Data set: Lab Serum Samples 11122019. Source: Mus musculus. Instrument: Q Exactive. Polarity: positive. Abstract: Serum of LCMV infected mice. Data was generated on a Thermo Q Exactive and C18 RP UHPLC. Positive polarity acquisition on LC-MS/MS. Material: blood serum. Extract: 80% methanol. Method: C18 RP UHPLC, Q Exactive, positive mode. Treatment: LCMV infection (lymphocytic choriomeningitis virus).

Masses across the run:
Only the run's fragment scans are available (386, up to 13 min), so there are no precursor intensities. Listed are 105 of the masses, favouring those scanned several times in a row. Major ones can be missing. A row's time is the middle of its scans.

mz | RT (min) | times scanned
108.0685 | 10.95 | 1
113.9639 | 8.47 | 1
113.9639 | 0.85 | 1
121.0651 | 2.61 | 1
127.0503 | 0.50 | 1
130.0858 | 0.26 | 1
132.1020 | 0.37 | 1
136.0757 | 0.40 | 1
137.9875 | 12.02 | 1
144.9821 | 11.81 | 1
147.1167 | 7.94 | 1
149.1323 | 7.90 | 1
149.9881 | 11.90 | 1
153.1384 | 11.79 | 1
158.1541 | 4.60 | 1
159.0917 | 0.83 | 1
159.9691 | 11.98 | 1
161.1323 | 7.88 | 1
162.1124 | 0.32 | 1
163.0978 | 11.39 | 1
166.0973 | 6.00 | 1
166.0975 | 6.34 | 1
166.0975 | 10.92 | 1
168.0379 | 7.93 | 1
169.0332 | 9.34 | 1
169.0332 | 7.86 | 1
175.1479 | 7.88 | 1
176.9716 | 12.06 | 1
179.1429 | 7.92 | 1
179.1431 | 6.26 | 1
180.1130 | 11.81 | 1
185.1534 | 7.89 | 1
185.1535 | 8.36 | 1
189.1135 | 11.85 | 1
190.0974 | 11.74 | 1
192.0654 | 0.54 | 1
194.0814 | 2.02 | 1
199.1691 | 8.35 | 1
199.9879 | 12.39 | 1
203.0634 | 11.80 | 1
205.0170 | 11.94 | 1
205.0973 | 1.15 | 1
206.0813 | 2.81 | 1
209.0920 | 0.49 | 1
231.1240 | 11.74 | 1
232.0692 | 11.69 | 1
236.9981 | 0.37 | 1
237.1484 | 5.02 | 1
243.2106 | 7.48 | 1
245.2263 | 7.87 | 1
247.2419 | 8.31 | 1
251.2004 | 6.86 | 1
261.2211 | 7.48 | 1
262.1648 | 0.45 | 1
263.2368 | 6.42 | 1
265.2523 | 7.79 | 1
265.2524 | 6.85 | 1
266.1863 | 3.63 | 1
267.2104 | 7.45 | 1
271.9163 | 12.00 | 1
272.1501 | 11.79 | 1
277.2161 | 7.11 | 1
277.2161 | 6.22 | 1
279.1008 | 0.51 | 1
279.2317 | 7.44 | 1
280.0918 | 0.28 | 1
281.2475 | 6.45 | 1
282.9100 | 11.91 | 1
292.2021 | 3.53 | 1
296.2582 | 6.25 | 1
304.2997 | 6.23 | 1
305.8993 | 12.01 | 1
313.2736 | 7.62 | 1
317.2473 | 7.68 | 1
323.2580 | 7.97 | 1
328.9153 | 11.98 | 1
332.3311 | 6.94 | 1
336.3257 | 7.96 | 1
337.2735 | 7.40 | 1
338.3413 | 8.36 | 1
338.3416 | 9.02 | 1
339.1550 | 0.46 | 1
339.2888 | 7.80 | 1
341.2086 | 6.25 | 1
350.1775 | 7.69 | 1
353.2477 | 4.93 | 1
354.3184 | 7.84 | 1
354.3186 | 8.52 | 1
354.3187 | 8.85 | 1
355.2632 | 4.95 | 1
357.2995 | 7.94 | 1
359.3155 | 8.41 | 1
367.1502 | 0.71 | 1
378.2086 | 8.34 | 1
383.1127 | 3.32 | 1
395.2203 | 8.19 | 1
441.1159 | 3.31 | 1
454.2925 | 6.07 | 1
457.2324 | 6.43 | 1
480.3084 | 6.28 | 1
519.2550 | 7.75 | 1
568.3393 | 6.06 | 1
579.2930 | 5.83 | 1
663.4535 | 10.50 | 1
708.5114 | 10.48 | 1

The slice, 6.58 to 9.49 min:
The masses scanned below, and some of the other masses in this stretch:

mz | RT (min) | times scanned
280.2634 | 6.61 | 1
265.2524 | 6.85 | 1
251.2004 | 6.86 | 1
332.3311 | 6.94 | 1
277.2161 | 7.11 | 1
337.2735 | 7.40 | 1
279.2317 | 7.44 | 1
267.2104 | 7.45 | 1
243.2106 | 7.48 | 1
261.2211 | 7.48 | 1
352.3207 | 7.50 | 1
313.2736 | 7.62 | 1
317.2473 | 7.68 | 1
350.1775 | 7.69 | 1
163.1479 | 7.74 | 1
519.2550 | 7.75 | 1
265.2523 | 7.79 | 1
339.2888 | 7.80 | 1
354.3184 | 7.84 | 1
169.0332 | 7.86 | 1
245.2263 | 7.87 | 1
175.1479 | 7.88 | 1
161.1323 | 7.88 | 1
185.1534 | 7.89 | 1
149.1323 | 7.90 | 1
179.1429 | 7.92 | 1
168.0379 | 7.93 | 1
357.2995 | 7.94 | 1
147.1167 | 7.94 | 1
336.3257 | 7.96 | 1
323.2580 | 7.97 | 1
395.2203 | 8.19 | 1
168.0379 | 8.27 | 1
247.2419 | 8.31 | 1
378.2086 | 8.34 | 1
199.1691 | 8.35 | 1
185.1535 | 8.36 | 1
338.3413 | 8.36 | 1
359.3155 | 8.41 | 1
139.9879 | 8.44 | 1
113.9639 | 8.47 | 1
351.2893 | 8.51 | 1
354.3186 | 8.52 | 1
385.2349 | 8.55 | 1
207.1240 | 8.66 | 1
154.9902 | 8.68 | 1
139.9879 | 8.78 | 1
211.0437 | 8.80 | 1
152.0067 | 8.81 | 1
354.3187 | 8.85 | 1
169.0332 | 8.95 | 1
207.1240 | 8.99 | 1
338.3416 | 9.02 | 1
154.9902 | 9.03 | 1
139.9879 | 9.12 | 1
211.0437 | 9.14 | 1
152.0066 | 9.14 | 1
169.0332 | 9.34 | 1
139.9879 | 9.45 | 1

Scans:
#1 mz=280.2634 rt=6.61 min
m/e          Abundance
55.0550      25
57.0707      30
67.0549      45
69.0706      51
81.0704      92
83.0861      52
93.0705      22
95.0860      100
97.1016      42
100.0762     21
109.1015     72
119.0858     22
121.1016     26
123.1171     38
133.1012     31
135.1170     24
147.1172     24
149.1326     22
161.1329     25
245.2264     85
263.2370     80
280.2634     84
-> Tentatively the lipid FA 18:2 amide (C18H33NO, [M+H]+). (p = 0.66).
Peaks:
m/z 280.2634 C18H34NO+ precursor
m/z 263.2370 C18H31O+ (NH3 lost)
m/z 245.2264 C18H29+ (H2O + NH3 lost)
m/z 149.1326 C11H17+ (C7H17NO lost)
m/z 147.1172 C11H15+
m/z 135.1170 C10H15+ (C8H19NO lost)
m/z 133.1012 C10H13+
m/z 123.1171 C9H15+ (C9H19NO lost)
m/z 121.1016 C9H13+ (C9H21NO lost)
m/z 119.0858 C9H11+
m/z 109.1015 C8H13+ (C10H21NO lost)
m/z 100.0762 C5H10NO+ (C13H24 lost)
m/z 97.1016 C7H13+ (C11H21NO lost)
m/z 95.0860 C7H11+ (C11H23NO lost)
m/z 93.0705 C7H9+ (C11H25NO lost)
m/z 83.0861 C6H11+ (C12H23NO lost)
m/z 81.0704 C6H9+ (C12H25NO lost)
m/z 69.0706 C5H9+
m/z 67.0549 C5H7+
m/z 57.0707 C4H9+
m/z 55.0550 C4H7+

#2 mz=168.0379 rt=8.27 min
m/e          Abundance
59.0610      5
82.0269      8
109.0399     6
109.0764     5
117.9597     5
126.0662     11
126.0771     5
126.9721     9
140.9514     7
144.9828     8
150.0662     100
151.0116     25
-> Neutral losses: NH3 to 151.0116.

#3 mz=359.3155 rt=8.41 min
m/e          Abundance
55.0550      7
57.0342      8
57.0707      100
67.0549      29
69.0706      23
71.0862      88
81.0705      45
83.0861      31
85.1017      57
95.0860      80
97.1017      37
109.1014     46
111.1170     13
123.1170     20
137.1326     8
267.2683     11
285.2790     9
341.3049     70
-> Likely the lipid MG 18:0 (C21H42O4, [M+H]+). (p = 0.75).
Peaks:
m/z 341.3049 C21H41O3+ (H2O lost)
m/z 285.2790 C18H37O2+ (C3H6O2 lost)
m/z 267.2683 C18H35O+ (C3H8O3 lost)
m/z 137.1326 C10H17+
m/z 123.1170 C9H15+
m/z 111.1170 C8H15+
m/z 109.1014 C8H13+
m/z 97.1017 C7H13+
m/z 95.0860 C7H11+
m/z 85.1017 C6H13+
m/z 83.0861 C6H11+
m/z 81.0705 C6H9+
m/z 71.0862 C5H11+
m/z 69.0706 C5H9+
m/z 67.0549 C5H7+
m/z 57.0707 C4H9+
m/z 57.0342 C3H5O+
m/z 55.0550 C4H7+

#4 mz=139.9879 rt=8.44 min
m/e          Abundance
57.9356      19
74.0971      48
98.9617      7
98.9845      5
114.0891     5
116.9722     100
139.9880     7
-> Likely inorganic or metal-containing ion. (p = 0.80)

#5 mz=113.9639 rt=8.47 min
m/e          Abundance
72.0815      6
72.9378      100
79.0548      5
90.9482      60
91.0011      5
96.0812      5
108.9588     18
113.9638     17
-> Probably not a sample metabolite as such: iron adduct ion, FeC2H4NO+. (p = 0.97)

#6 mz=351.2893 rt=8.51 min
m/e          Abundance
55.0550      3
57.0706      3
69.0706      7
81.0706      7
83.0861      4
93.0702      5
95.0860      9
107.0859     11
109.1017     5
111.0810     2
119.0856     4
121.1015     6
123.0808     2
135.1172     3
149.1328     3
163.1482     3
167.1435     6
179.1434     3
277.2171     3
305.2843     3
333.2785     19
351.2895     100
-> Composition C22H39O3+; not identified further. (p = 1.00).
Peaks:
m/z 351.2895 C22H39O3+ precursor
m/z 305.2843 C21H37O+ (CH2O2 lost)
m/z 277.2171 C18H29O2+ (C4H10O lost)
m/z 179.1434 C12H19O+ (C10H20O2 lost)
m/z 167.1435 C11H19O+ (C11H20O2 lost)
m/z 163.1482 C12H19+ (C10H20O3 lost)
m/z 149.1328 C11H17+
m/z 135.1172 C10H15+
m/z 123.0808 C8H11O+
m/z 121.1015 C9H13+
m/z 119.0856 C9H11+
m/z 111.0810 C7H11O+
m/z 109.1017 C8H13+
m/z 107.0859 C8H11+
m/z 95.0860 C7H11+
m/z 93.0702 C7H9+
m/z 83.0861 C6H11+
m/z 81.0706 C6H9+
m/z 69.0706 C5H9+
m/z 57.0706 C4H9+
m/z 55.0550 C4H7+

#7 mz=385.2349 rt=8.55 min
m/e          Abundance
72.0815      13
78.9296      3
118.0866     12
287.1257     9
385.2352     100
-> Ion formula probably C22H34NaO4+. A better scan would help confirm this.

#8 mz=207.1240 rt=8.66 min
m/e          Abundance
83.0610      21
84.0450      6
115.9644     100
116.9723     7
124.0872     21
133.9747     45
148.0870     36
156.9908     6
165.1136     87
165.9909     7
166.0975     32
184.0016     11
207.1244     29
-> Composition C10H15N4O+; not identified further. (p = 0.95).
Peaks:
m/z 207.1244 C10H15N4O+ precursor
m/z 166.0975 C8H12N3O+ (C2H3N lost)
m/z 165.1136 C8H13N4+ (C2H2O lost)
m/z 148.0870 C8H10N3+ (C2H5NO lost)
m/z 124.0872 C6H10N3+ (C4H5NO lost)
m/z 84.0450 C4H6NO+ (C6H9N3 lost)
m/z 83.0610 C4H7N2+ (C6H8N2O lost)

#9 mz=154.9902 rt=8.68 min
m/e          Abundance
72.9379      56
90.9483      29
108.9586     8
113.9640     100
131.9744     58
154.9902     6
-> Likely inorganic or metal-containing ion. (p = 0.80)

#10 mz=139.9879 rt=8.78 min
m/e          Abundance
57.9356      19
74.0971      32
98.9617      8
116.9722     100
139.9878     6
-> Likely inorganic or metal-containing ion. A better scan would help confirm this. (p = 0.78)

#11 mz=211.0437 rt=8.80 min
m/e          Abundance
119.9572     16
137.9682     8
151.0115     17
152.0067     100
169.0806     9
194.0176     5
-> Candidate ion formulas, none certain: C5H8N4NaO4+ 0.16.

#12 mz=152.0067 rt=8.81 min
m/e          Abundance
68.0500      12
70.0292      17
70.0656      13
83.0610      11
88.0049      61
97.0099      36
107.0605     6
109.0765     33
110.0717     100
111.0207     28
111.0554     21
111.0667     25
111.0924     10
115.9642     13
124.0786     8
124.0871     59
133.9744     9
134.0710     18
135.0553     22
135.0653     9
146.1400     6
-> Ion formula probably C3H3N3NaO3+. This ion alone may not settle the call.

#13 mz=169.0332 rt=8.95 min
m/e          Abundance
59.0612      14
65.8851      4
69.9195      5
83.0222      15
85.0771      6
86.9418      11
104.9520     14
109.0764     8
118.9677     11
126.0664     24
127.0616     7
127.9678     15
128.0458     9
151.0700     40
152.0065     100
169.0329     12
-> [M+Na]+ of C3H6N4O3, probably Triuret, NC(=O)NC(=O)NC(N)=O.

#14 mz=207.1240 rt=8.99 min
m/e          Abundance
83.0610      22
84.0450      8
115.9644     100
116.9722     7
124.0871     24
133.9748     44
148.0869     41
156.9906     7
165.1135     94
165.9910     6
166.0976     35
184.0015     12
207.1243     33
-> Composition C10H15N4O+; not identified further. (p = 0.95).
Peaks:
m/z 207.1243 C10H15N4O+ precursor
m/z 166.0976 C8H12N3O+ (C2H3N lost)
m/z 165.1135 C8H13N4+ (C2H2O lost)
m/z 148.0869 C8H10N3+ (C2H5NO lost)
m/z 124.0871 C6H10N3+ (C4H5NO lost)
m/z 84.0450 C4H6NO+ (C6H9N3 lost)
m/z 83.0610 C4H7N2+ (C6H8N2O lost)

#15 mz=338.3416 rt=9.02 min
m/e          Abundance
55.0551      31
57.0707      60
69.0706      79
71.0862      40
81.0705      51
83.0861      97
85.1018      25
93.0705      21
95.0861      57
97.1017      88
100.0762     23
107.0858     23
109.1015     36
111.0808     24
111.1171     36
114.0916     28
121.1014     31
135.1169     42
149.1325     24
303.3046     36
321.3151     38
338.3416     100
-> C22H44NO+; most likely C22H43NO as [M+H]+. No structure assigned. (p = 0.95). Class: Fatty Acyls.
Peaks:
m/z 338.3416 C22H44NO+ precursor
m/z 321.3151 C22H41O+ (NH3 lost)
m/z 303.3046 C22H39+ (H2O + NH3 lost)
m/z 149.1325 C11H17+
m/z 135.1169 C10H15+
m/z 121.1014 C9H13+
m/z 114.0916 C6H12NO+
m/z 111.1171 C8H15+
m/z 111.0808 C7H11O+
m/z 109.1015 C8H13+
m/z 107.0858 C8H11+
m/z 100.0762 C5H10NO+
m/z 97.1017 C7H13+
m/z 95.0861 C7H11+
m/z 93.0705 C7H9+
m/z 85.1018 C6H13+
m/z 83.0861 C6H11+
m/z 81.0705 C6H9+
m/z 71.0862 C5H11+
m/z 69.0706 C5H9+
m/z 57.0707 C4H9+
m/z 55.0551 C4H7+

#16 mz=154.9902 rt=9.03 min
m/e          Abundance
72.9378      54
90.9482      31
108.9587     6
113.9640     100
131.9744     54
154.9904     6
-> Likely inorganic or metal-containing ion. (p = 0.80)

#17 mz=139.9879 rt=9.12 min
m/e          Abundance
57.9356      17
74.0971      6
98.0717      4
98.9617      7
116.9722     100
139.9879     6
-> Probably not a sample metabolite as such: nickel adduct ion, NiC4H6N2+. (p = 0.60)

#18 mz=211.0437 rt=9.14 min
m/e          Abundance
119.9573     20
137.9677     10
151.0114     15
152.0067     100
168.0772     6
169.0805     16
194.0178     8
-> Candidate ion formulas, none certain: C5H8N4NaO4+ 0.16.

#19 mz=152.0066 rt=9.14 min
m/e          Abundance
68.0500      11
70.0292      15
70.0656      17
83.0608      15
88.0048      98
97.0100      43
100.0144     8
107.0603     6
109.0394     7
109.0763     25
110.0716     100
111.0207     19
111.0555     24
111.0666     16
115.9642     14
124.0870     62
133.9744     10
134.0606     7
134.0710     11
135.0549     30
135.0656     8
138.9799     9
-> Ion formula probably C3H3N3NaO3+. This ion alone may not settle the call. Some main peaks are unassigned, so the spectrum may be mixed.

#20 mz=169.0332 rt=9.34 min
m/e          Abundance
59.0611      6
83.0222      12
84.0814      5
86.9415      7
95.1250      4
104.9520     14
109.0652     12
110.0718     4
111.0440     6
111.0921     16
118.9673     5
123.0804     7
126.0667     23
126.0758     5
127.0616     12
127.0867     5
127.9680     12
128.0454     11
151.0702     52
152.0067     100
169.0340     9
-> [M+Na]+ of C3H6N4O3, probably Triuret, NC(=O)NC(=O)NC(N)=O. Some main peaks are unassigned, so the spectrum may be mixed.

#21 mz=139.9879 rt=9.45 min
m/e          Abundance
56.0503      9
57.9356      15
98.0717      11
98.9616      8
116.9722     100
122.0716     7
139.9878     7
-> Probably not a sample metabolite as such: nickel adduct ion, NiC4H6N2+. (p = 0.60)

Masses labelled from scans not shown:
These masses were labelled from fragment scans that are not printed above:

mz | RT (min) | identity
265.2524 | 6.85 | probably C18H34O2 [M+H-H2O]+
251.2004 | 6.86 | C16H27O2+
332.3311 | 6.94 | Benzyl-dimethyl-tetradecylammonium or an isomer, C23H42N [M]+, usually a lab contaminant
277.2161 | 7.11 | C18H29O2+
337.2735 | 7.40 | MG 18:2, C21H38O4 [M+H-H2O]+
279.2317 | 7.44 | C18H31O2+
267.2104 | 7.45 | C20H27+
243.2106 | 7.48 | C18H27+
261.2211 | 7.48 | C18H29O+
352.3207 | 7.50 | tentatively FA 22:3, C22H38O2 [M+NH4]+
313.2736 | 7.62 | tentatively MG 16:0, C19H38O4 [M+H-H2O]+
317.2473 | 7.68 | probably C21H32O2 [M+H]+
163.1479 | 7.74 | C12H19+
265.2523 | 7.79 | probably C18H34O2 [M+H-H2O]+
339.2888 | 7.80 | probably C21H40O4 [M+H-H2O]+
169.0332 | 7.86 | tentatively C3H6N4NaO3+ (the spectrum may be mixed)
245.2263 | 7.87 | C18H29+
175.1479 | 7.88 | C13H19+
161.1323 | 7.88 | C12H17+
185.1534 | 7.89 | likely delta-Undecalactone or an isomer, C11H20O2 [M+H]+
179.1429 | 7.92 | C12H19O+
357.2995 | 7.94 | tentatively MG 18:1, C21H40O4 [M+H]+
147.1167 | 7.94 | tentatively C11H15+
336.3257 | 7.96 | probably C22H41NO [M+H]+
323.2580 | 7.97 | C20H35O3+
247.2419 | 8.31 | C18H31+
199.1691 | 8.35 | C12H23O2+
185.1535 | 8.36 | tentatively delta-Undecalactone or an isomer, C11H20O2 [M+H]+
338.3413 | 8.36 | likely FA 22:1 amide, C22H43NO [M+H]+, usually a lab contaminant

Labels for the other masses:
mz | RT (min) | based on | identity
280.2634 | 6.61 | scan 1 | tentatively FA 18:2 amide, C18H33NO [M+H]+
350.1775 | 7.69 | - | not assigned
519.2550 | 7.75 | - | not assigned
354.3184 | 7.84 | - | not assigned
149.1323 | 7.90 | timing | probably [M+H-2H2O]+ of the molecule that gives 185.1534 (likely delta-Undecalactone or an isomer)
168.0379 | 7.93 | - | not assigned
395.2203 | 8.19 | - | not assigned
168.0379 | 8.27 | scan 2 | not assigned
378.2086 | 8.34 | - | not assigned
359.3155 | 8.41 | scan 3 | likely MG 18:0, C21H42O4 [M+H]+
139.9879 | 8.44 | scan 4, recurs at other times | probably an inorganic or metal-containing ion (perhaps background, or a peak's tail)
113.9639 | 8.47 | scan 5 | probably an iron adduct ion
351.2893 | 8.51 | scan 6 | C22H39O3+
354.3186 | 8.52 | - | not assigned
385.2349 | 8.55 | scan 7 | tentatively C22H34NaO4+
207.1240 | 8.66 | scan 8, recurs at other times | C10H15N4O+ (perhaps background, or a peak's tail)
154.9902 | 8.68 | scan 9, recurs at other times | probably an inorganic or metal-containing ion (perhaps background, or a peak's tail)
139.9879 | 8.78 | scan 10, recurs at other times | probably an inorganic or metal-containing ion (perhaps background, or a peak's tail)
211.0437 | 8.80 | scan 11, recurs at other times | not assigned (perhaps background, or a peak's tail)
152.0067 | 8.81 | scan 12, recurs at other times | tentatively C3H3N3NaO3+ (perhaps background, or a peak's tail)
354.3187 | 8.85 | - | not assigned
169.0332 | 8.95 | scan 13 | likely Triuret, C3H6N4O3 [M+Na]+
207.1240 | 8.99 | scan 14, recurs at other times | C10H15N4O+ (perhaps background, or a peak's tail)
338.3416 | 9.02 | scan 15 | probably C22H43NO [M+H]+
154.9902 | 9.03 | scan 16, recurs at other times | probably an inorganic or metal-containing ion (perhaps background, or a peak's tail)
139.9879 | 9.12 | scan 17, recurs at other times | probably a nickel adduct ion (perhaps background, or a peak's tail)
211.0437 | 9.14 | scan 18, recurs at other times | not assigned (perhaps background, or a peak's tail)
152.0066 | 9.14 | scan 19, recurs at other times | tentatively C3H3N3NaO3+ (the spectrum may be mixed) (perhaps background, or a peak's tail)
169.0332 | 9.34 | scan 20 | likely Triuret, C3H6N4O3 [M+Na]+ (the spectrum may be mixed)
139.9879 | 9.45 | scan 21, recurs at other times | probably a nickel adduct ion (perhaps background, or a peak's tail)

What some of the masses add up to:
- At 7.89 min, 2 masses probably come from one molecule, likely delta-Undecalactone or an isomer (C11H20O2): 185.1534 [M+H]+ and 149.1323 [M+H-2H2O]+.